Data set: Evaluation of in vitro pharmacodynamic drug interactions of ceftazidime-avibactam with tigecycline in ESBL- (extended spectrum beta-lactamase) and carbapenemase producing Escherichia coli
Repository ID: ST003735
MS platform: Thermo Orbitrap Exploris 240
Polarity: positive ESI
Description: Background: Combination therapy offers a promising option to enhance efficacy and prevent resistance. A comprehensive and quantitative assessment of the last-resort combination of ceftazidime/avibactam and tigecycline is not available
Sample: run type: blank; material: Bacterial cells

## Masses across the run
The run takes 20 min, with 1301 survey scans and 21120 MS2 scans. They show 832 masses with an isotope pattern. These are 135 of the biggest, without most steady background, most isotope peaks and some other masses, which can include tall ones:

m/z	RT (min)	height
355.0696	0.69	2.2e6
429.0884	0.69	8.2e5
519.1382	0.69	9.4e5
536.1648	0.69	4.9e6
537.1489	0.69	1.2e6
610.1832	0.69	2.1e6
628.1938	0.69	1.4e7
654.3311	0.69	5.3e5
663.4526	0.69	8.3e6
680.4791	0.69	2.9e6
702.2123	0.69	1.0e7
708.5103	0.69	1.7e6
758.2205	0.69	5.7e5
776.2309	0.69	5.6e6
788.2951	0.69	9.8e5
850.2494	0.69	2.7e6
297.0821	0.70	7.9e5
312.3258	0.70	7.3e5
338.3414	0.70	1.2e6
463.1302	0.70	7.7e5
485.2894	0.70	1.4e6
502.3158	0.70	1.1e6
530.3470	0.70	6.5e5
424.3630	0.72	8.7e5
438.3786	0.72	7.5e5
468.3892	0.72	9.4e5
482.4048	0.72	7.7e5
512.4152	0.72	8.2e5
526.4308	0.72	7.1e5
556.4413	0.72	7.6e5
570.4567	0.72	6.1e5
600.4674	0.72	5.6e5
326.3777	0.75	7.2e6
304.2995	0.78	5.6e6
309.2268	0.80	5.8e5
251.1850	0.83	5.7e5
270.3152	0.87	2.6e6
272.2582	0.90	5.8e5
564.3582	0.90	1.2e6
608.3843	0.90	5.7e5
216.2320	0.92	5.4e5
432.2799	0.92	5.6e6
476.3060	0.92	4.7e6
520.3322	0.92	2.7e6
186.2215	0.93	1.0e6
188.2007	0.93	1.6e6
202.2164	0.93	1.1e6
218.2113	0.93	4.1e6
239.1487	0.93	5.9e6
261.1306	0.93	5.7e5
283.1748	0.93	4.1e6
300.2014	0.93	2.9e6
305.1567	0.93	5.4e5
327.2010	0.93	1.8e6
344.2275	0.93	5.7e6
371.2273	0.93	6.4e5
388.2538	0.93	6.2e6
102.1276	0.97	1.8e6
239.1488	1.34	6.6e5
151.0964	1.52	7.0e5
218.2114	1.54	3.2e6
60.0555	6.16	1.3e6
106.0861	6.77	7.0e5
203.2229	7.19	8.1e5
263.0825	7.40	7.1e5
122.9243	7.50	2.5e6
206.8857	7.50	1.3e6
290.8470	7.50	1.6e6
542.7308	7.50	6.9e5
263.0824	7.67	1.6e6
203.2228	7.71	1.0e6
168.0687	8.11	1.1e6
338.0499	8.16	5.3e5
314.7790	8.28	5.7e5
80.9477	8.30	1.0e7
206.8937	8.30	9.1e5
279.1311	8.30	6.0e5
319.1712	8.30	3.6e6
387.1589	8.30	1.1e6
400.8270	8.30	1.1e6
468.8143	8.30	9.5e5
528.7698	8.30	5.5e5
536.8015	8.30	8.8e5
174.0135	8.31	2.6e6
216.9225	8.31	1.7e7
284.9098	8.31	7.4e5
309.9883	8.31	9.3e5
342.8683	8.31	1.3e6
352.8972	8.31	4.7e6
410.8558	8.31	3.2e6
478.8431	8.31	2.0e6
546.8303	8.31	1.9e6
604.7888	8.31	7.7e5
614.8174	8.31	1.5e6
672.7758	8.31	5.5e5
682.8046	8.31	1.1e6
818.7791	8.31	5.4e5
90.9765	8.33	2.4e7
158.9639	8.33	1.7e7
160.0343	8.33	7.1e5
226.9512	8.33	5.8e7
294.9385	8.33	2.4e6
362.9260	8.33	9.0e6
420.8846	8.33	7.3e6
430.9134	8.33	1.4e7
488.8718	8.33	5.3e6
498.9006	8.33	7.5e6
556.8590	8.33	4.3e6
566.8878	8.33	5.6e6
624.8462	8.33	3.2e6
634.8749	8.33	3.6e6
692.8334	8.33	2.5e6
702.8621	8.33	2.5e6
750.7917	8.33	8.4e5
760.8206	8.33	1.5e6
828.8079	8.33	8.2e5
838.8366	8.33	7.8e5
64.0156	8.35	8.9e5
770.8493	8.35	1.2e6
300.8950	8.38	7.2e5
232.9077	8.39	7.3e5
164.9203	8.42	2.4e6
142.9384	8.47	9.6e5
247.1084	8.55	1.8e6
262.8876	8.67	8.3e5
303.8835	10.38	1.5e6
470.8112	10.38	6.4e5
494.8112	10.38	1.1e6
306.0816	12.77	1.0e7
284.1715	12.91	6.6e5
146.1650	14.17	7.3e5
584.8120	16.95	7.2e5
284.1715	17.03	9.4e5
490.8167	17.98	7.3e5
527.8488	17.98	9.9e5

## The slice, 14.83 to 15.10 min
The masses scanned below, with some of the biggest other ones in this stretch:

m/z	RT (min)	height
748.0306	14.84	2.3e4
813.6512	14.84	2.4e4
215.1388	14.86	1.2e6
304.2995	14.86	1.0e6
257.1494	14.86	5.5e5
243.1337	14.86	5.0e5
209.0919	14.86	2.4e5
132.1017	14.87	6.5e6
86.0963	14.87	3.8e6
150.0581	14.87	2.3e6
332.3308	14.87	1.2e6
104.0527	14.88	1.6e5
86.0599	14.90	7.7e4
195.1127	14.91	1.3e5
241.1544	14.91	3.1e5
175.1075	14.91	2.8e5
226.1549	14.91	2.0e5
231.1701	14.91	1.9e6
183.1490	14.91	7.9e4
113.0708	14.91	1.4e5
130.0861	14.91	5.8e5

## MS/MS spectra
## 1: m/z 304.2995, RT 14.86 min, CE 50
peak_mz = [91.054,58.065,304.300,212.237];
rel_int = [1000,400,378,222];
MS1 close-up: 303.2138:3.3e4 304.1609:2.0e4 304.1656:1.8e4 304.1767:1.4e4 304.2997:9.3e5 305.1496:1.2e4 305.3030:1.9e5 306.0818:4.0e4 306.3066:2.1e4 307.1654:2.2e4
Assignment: [M]+ of C21H38N: Benzododecinium, CCCCCCCCCCCC[N+](C)(C)Cc1ccccc1, or an isomer much like it. Confidence 0.97. Class: Benzene and substituted derivatives.
Peak assignments: 58.065: C3H8N+; 91.054: C7H7+; 212.237: C14H30N+ loss of C7H8; 304.300: C21H38N+ (precursor)

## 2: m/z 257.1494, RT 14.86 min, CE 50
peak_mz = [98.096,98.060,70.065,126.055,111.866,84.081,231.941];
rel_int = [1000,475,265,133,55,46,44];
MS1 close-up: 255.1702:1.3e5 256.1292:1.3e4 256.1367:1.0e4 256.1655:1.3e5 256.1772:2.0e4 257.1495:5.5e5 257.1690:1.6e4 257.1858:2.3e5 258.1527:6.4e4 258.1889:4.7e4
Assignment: Likely formula C12H20N2O4 ([M+H]+, ion C12H21N2O4+). Confidence 0.76. Class: Carboxylic acids and derivatives.
Possible structures for C12H20N2O4 [M+H]+ (probability): 10% CCC(C)C(NC(=O)CN1CCCC1=O)C(=O)O; 6% CC(C)CC(NC(=O)C1CCCN1C=O)C(=O)O (in silico); 5% CCC(C)C(NC(=O)C1CCCN1C=O)C(=O)O (in silico); 3% CC(C)CC(NC(=O)CN1CCCC1=O)C(=O)O; 76% other
Peak assignments: 70.065: C4H8N+ loss of C8H13NO4; 84.081: C5H10N+ loss of C7H11NO4; 98.060: C5H8NO+ loss of C7H13NO3; 98.096: C6H12N+ loss of C6H9NO4; 126.055: C6H8NO2+ loss of C6H13NO2

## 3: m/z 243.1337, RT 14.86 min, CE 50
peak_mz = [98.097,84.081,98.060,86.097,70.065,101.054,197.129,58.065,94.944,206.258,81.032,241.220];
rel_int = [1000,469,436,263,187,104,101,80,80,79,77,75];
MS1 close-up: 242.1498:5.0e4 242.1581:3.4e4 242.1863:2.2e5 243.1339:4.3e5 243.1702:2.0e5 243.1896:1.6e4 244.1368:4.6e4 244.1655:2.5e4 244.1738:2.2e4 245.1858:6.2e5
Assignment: The ion is C11H19N2O4+. Confidence 0.99.
Peak assignments: 58.065: C3H8N+ loss of C8H11NO4; 70.065: C4H8N+ loss of C7H11NO4; 84.081: C5H10N+ loss of C6H9NO4; 86.097: C5H12N+ loss of C6H7NO4; 98.060: C5H8NO+ loss of C6H11NO3; 98.097: C6H12N+ loss of C5H7NO4; 197.129: C10H17N2O2+ loss of CH2O2

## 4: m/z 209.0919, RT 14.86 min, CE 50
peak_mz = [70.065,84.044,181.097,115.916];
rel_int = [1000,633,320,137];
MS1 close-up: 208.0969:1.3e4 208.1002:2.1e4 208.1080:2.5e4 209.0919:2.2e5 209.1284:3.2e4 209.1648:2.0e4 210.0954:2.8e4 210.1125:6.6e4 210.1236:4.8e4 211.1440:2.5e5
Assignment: The ion is C10H13N2O3+. Confidence 1.00. Class: Carboxylic acids and derivatives.
Possible structures (probability): 21% 1,7-diazatricyclo[7.3.0.03,7]dodecane-2,6,8-trione, O=C1C2CCC(=O)N2C(=O)C2CCCN12 as [M+H]+; 10% Cyclo(Pro-Glu), O=C(O)CCC1NC(=O)C2CCCN2C1=O as [M+H-H2O]+; 6% PyroGlu-Pro, O=C1CCC(C(=O)N2CCCC2C(=O)O)N1 as [M+H-H2O]+; 63% other
Peak assignments: 70.065: C4H8N+ loss of C6H5NO3; 84.044: C4H6NO+ loss of C6H7NO2; 181.097: C9H13N2O2+ loss of CO

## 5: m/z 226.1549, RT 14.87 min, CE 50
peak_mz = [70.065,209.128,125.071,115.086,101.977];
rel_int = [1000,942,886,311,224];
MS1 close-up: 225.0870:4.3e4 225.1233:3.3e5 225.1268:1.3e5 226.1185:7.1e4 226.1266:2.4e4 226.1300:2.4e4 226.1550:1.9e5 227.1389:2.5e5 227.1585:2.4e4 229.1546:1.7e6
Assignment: The ion is C11H20N3O2+. Confidence 0.91. Class: Carboxylic acids and derivatives.
Peak assignments: 70.065: C4H8N+ loss of C7H12N2O2; 115.086: C5H11N2O+ loss of C6H9NO; 125.071: C6H9N2O+ loss of C5H11NO; 209.128: C11H17N2O2+ loss of NH3

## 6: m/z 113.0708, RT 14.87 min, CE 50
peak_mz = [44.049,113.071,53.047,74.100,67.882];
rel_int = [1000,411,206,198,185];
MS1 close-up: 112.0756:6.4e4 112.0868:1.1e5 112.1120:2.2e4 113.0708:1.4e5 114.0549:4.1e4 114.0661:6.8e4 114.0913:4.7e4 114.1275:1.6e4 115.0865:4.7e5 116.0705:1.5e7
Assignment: The ion is C5H9N2O+. Confidence 0.96.
Peak assignments: 44.049: C2H6N+ loss of C3H3NO; 113.071: C5H9N2O+ (precursor)

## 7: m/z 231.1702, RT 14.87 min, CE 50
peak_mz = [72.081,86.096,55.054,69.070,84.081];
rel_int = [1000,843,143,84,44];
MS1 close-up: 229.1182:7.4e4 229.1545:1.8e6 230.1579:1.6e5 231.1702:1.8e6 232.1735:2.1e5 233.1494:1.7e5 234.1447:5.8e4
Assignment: Tentative: ValylIsoleucine (C11H22N2O3, [M+H]+), CCC(C)C(NC(=O)C(N)C(C)C)C(=O)O, or a close isomer. Class: Carboxylic acids and derivatives.
Peak assignments: 55.054: C4H7+ loss of C7H16N2O3; 72.081: C4H10N+ loss of C7H13NO3; 84.081: C5H10N+ loss of C6H13NO3; 86.096: C5H12N+ loss of C6H11NO3

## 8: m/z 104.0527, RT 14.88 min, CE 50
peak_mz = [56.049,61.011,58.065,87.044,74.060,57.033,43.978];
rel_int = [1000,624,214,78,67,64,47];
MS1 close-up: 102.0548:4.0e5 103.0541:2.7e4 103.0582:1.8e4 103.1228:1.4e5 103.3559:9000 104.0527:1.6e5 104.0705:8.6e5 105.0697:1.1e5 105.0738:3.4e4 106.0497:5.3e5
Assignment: Likely formula C4H9NS ([M+H]+, ion C4H10NS+). Confidence 0.93.
Possible structures for C4H9NS [M+H]+ (probability): 17% CSCCC=N (in silico); 10% 1-(methylsulfanylmethyl)aziridine, CSCN1CC1; 5% N-(methylsulfanylmethyl)ethenamine, C=CNCSC; 68% other
Peak assignments: 56.049: C3H6N+ loss of CH4S; 58.065: C3H8N+ loss of CH2S; 61.011: C2H5S+ loss of C2H5N

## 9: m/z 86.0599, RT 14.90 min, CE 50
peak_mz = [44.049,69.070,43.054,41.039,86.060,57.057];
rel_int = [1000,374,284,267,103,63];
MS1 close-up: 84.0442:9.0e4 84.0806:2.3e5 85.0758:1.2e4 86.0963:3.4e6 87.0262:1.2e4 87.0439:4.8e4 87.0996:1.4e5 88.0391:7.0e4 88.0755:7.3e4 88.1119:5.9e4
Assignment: Likely formula C4H7NO ([M+H]+, ion C4H8NO+). Confidence 0.90.
Possible structures for C4H7NO [M+H]+ (probability): 10% pyrrolidin-3-one, O=C1CCNC1; 3% 2-methylazetidin-3-one, CC1NCC1=O; 87% other
Peak assignments: 41.039: C3H5+ loss of CH3NO; 43.054: C3H7+ loss of HNCO; 44.049: C2H6N+ loss of C2H2O; 86.060: C4H8NO+ (precursor)

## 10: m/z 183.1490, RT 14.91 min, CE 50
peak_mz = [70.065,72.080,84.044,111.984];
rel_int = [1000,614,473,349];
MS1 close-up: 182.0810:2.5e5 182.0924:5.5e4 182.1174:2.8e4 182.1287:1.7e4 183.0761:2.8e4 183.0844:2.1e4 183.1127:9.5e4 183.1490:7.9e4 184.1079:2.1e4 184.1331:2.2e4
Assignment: Likely formula C10H18N2O ([M+H]+, ion C10H19N2O+). Confidence 0.73. Class: Carboxylic acids and derivatives. The spectrum may be mixed.
Peak assignments: 70.065: C4H8N+ loss of C6H11NO; 72.080: C4H10N+ loss of C6H9NO; 84.044: C4H6NO+ loss of C6H13N

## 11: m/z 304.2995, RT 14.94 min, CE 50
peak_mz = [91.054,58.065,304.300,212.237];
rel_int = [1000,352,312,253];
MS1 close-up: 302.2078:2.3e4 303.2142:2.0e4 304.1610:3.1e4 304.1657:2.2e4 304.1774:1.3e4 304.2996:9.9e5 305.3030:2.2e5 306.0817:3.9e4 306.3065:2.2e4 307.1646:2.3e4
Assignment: [M]+ of C21H38N: Benzododecinium, CCCCCCCCCCCC[N+](C)(C)Cc1ccccc1, or an isomer much like it. Confidence 0.97. Class: Benzene and substituted derivatives.
Peak assignments: 58.065: C3H8N+; 91.054: C7H7+; 212.237: C14H30N+ loss of C7H8; 304.300: C21H38N+ (precursor)

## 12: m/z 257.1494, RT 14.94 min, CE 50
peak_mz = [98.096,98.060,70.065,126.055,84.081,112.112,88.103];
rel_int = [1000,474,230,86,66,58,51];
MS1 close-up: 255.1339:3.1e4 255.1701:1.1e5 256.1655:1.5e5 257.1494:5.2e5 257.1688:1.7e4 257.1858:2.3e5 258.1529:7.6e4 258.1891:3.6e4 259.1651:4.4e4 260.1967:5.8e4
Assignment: Likely formula C12H20N2O4 ([M+H]+, ion C12H21N2O4+). Confidence 0.76. Class: Carboxylic acids and derivatives.
Possible structures for C12H20N2O4 [M+H]+ (probability): 10% CCC(C)C(NC(=O)CN1CCCC1=O)C(=O)O; 6% CC(C)CC(NC(=O)C1CCCN1C=O)C(=O)O (in silico); 5% CCC(C)C(NC(=O)C1CCCN1C=O)C(=O)O (in silico); 3% CC(C)CC(NC(=O)CN1CCCC1=O)C(=O)O; 76% other
Peak assignments: 70.065: C4H8N+ loss of C8H13NO4; 84.081: C5H10N+ loss of C7H11NO4; 98.060: C5H8NO+ loss of C7H13NO3; 98.096: C6H12N+ loss of C6H9NO4; 112.112: C7H14N+ loss of C5H7NO4; 126.055: C6H8NO2+ loss of C6H13NO2

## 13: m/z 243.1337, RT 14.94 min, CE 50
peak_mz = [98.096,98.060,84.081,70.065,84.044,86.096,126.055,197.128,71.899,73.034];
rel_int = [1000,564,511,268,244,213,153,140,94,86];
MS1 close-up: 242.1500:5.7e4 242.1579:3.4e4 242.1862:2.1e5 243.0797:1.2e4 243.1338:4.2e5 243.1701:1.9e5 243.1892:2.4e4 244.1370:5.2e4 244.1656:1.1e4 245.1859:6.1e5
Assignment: The ion is C11H19N2O4+. Confidence 0.99.
Peak assignments: 70.065: C4H8N+ loss of C7H11NO4; 84.044: C4H6NO+ loss of C7H13NO3; 84.081: C5H10N+ loss of C6H9NO4; 86.096: C5H12N+ loss of C6H7NO4; 98.060: C5H8NO+ loss of C6H11NO3; 98.096: C6H12N+ loss of C5H7NO4; 126.055: C6H8NO2+ loss of C5H11NO2; 197.128: C10H17N2O2+ loss of CH2O2

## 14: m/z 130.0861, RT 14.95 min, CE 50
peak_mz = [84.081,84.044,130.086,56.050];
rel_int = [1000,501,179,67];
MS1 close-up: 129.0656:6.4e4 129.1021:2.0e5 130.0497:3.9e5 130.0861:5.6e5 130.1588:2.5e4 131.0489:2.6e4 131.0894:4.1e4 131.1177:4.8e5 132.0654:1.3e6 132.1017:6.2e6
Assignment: The ion is C6H12NO2+. Confidence 1.00. Class: Carboxylic acids and derivatives.
Peak assignments: 56.050: C3H6N+ loss of C3H6O2; 84.044: C4H6NO+ loss of C2H6O; 84.081: C5H10N+ loss of CH2O2; 130.086: C6H12NO2+ (precursor)

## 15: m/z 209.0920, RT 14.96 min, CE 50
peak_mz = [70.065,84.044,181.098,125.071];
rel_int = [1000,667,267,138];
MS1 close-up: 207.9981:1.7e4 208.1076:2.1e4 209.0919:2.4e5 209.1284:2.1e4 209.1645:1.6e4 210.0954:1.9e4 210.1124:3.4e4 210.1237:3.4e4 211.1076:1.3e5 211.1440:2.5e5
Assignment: The ion is C10H13N2O3+. Confidence 1.00. Class: Carboxylic acids and derivatives.
Possible structures (probability): 21% 1,7-diazatricyclo[7.3.0.03,7]dodecane-2,6,8-trione, O=C1C2CCC(=O)N2C(=O)C2CCCN12 as [M+H]+; 10% Cyclo(Pro-Glu), O=C(O)CCC1NC(=O)C2CCCN2C1=O as [M+H-H2O]+; 6% PyroGlu-Pro, O=C1CCC(C(=O)N2CCCC2C(=O)O)N1 as [M+H-H2O]+; 63% other
Peak assignments: 70.065: C4H8N+ loss of C6H5NO3; 84.044: C4H6NO+ loss of C6H7NO2; 125.071: C6H9N2O+ loss of C4H4O2; 181.098: C9H13N2O2+ loss of CO

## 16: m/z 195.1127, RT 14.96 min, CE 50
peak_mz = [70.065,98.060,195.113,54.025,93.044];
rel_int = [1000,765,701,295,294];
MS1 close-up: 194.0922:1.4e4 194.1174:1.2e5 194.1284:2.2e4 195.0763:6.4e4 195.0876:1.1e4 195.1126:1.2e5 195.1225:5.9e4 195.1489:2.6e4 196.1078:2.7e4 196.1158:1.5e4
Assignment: The ion is C10H15N2O2+. Confidence 0.96.
Peak assignments: 70.065: C4H8N+ loss of C6H7NO2; 93.044: C5H5N2+ loss of C5H10O2; 98.060: C5H8NO+ loss of C5H7NO; 195.113: C10H15N2O2+ (precursor)

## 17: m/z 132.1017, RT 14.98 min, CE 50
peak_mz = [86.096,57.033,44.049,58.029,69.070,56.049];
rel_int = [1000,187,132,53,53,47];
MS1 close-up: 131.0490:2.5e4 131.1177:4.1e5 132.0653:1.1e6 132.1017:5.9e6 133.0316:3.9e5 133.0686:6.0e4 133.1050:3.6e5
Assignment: Formula C6H13NO2, ion [M+H]+. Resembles Leucine (CC(C)CC(N)C(=O)O) but not peak for peak; possibly an isomer. Ambiguous: Norleucine (CCCCC(N)C(=O)O) fits too. (Organic acids and derivatives > Carboxylic acids and derivatives).
Peak assignments: 44.049: C2H6N+ loss of C4H8O2; 69.070: C5H9+ loss of CH5NO2; 86.096: C5H12N+ loss of CH2O2

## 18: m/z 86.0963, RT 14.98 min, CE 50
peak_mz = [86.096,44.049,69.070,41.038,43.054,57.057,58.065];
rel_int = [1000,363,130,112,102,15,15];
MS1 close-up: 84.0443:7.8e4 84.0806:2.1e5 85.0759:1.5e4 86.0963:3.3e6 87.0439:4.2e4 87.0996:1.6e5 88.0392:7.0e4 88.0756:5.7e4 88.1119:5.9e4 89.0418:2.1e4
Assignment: The ion is C5H12N+. Possibly formed in the source. Confidence 1.00.
Peak assignments: 41.038: C3H5+ loss of C2H7N; 43.054: C3H7+ loss of C2H5N; 44.049: C2H6N+ loss of C3H6; 58.065: C3H8N+ loss of C2H4; 69.070: C5H9+ loss of NH3; 86.096: C5H12N+ (precursor)

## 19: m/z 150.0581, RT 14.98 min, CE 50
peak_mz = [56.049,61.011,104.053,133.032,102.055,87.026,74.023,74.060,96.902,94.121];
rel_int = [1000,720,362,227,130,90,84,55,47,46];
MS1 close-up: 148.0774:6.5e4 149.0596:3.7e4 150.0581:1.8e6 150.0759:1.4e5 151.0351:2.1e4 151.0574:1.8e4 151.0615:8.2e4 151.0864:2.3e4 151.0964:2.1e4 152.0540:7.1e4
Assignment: Level 2: Methionine | C5H11NO2S | [M+H]+ | CSCCC(N)C(=O)O. Belongs to Organic acids and derivatives > Carboxylic acids and derivatives.
Peak assignments: 56.049: C3H6N+ loss of C2H6O2S; 61.011: C2H5S+ loss of C3H7NO2; 74.023: C2H4NO2+ loss of C3H8S; 74.060: C3H8NO+ loss of C2H4OS; 87.026: C4H7S+ loss of CH5NO2; 102.055: C4H8NO2+ loss of CH4S; 104.053: C4H10NS+ loss of CH2O2; 133.032: C5H9O2S+ loss of NH3

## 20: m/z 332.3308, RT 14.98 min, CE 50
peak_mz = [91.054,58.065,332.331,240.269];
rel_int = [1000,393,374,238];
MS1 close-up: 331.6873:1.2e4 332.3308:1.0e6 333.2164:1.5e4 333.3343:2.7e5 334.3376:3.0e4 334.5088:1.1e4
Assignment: The ion is C23H42N+. Confidence 1.00. Class: Benzene and substituted derivatives.
Peak assignments: 58.065: C3H8N+; 91.054: C7H7+; 240.269: C16H34N+ loss of C7H8; 332.331: C23H42N+ (precursor)

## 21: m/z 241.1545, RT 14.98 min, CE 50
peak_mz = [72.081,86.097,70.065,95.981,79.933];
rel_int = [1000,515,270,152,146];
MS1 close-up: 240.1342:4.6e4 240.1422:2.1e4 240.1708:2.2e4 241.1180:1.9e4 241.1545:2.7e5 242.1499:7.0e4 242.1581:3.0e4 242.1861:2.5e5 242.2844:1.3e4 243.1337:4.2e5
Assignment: The ion is C12H21N2O3+. Confidence 0.99.
Peak assignments: 70.065: C4H8N+ loss of C8H13NO3; 72.081: C4H10N+ loss of C8H11NO3; 86.097: C5H12N+ loss of C7H9NO3

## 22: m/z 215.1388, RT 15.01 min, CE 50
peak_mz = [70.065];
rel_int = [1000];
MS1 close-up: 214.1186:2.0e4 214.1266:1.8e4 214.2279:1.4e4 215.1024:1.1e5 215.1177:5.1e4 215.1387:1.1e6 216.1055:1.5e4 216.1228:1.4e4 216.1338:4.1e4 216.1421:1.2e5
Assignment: The ion is C10H19N2O3+. Confidence 0.97. Class: Carboxylic acids and derivatives.
Peak assignments: 70.065: C4H8N+ loss of C6H11NO3

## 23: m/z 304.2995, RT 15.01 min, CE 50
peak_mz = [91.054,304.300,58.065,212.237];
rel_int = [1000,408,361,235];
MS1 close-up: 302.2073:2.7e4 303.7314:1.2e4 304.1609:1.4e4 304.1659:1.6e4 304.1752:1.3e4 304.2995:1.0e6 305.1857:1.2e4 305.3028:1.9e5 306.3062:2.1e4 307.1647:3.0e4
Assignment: The ion is C21H38N+. Confidence 1.00. Class: Benzene and substituted derivatives.
Peak assignments: 58.065: C3H8N+; 91.054: C7H7+; 212.237: C14H30N+ loss of C7H8; 304.300: C21H38N+ (precursor)

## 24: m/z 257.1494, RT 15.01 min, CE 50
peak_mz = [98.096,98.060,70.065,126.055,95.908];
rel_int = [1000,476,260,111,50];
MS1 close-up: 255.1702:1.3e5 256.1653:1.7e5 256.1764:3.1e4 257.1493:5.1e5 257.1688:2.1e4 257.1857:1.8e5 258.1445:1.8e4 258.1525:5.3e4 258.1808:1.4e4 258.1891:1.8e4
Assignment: Likely formula C12H20N2O4 ([M+H]+, ion C12H21N2O4+). Confidence 0.89. Class: Carboxylic acids and derivatives.
Peak assignments: 70.065: C4H8N+ loss of C8H13NO4; 98.060: C5H8NO+ loss of C7H13NO3; 98.096: C6H12N+ loss of C6H9NO4; 126.055: C6H8NO2+ loss of C6H13NO2

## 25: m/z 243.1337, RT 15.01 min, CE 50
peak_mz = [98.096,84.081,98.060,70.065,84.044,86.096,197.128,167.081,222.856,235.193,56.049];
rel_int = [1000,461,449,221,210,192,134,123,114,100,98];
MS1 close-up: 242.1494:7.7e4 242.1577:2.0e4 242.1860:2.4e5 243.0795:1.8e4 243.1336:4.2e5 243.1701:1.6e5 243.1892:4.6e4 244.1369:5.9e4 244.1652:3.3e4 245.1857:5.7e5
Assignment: The ion is C11H19N2O4+. Confidence 0.99.
Peak assignments: 56.049: C3H6N+ loss of C8H13NO4; 70.065: C4H8N+ loss of C7H11NO4; 84.044: C4H6NO+ loss of C7H13NO3; 84.081: C5H10N+ loss of C6H9NO4; 86.096: C5H12N+ loss of C6H7NO4; 98.060: C5H8NO+ loss of C6H11NO3; 98.096: C6H12N+ loss of C5H7NO4; 167.081: C8H11N2O2+ loss of C3H8O2; 197.128: C10H17N2O2+ loss of CH2O2

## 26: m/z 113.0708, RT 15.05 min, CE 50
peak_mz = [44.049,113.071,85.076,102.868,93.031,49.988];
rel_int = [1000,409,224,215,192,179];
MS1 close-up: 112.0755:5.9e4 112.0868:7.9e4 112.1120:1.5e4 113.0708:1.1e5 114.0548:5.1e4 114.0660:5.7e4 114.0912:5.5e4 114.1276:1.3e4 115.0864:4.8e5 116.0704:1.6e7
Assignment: The ion is C5H9N2O+. Confidence 0.95.
Peak assignments: 44.049: C2H6N+ loss of C3H3NO; 85.076: C4H9N2+ loss of CO; 113.071: C5H9N2O+ (precursor)

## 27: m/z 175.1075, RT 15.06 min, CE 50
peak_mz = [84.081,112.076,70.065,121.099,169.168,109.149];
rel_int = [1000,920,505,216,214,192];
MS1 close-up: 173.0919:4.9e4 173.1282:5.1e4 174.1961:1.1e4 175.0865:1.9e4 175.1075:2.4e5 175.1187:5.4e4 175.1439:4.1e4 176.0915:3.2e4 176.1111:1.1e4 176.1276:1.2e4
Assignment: The ion is C7H15N2O3+. Confidence 0.99. Class: Carboxylic acids and derivatives.
Possible structures for C7H14N2O3 [M+H]+ (probability): 19% N-epsilon-Formyl-L-lysine, NC(CCCCNC=O)C(=O)O; 81% other
Peak assignments: 70.065: C4H8N+ loss of C3H7NO3; 84.081: C5H10N+ loss of C2H5NO3; 112.076: C6H10NO+ loss of CH5NO2

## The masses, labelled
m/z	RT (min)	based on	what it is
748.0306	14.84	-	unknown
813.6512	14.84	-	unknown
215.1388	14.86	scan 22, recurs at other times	C10H19N2O3+ (perhaps background, or a peak's tail)
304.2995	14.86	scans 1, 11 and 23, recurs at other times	Benzododecinium or an isomer, C21H38N [M]+, usually a lab contaminant (perhaps background, or a peak's tail)
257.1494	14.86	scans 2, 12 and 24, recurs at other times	probably C12H20N2O4 [M+H]+ (perhaps background, or a peak's tail)
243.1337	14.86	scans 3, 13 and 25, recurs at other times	C11H19N2O4+ (perhaps background, or a peak's tail)
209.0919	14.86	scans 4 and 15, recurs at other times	C10H13N2O3+ (perhaps background, or a peak's tail)
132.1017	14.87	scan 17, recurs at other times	tentatively Leucine or an isomer, C6H13NO2 [M+H]+ (perhaps background, or a peak's tail)
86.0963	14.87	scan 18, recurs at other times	C5H12N+ (perhaps background, or a peak's tail)
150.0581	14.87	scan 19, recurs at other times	putatively Methionine, C5H11NO2S [M+H]+ (perhaps background, or a peak's tail)
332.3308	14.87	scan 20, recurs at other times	C23H42N+ (perhaps background, or a peak's tail)
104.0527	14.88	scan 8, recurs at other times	probably C4H9NS [M+H]+ (perhaps background, or a peak's tail)
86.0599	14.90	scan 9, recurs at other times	probably C4H7NO [M+H]+ (perhaps background, or a peak's tail)
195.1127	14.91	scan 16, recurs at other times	C10H15N2O2+ (perhaps background, or a peak's tail)
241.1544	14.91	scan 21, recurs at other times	C12H21N2O3+ (perhaps background, or a peak's tail)
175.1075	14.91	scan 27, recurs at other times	C7H15N2O3+ (perhaps background, or a peak's tail)
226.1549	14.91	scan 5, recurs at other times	C11H20N3O2+ (perhaps background, or a peak's tail)
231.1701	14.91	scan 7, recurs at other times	tentatively ValylIsoleucine or an isomer, C11H22N2O3 [M+H]+ (perhaps background, or a peak's tail)
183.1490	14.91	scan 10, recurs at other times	probably C10H18N2O [M+H]+ (the spectrum may be mixed) (perhaps background, or a peak's tail)
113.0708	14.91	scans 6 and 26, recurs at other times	C5H9N2O+ (perhaps background, or a peak's tail)
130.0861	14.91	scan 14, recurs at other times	C6H12NO2+ (perhaps background, or a peak's tail)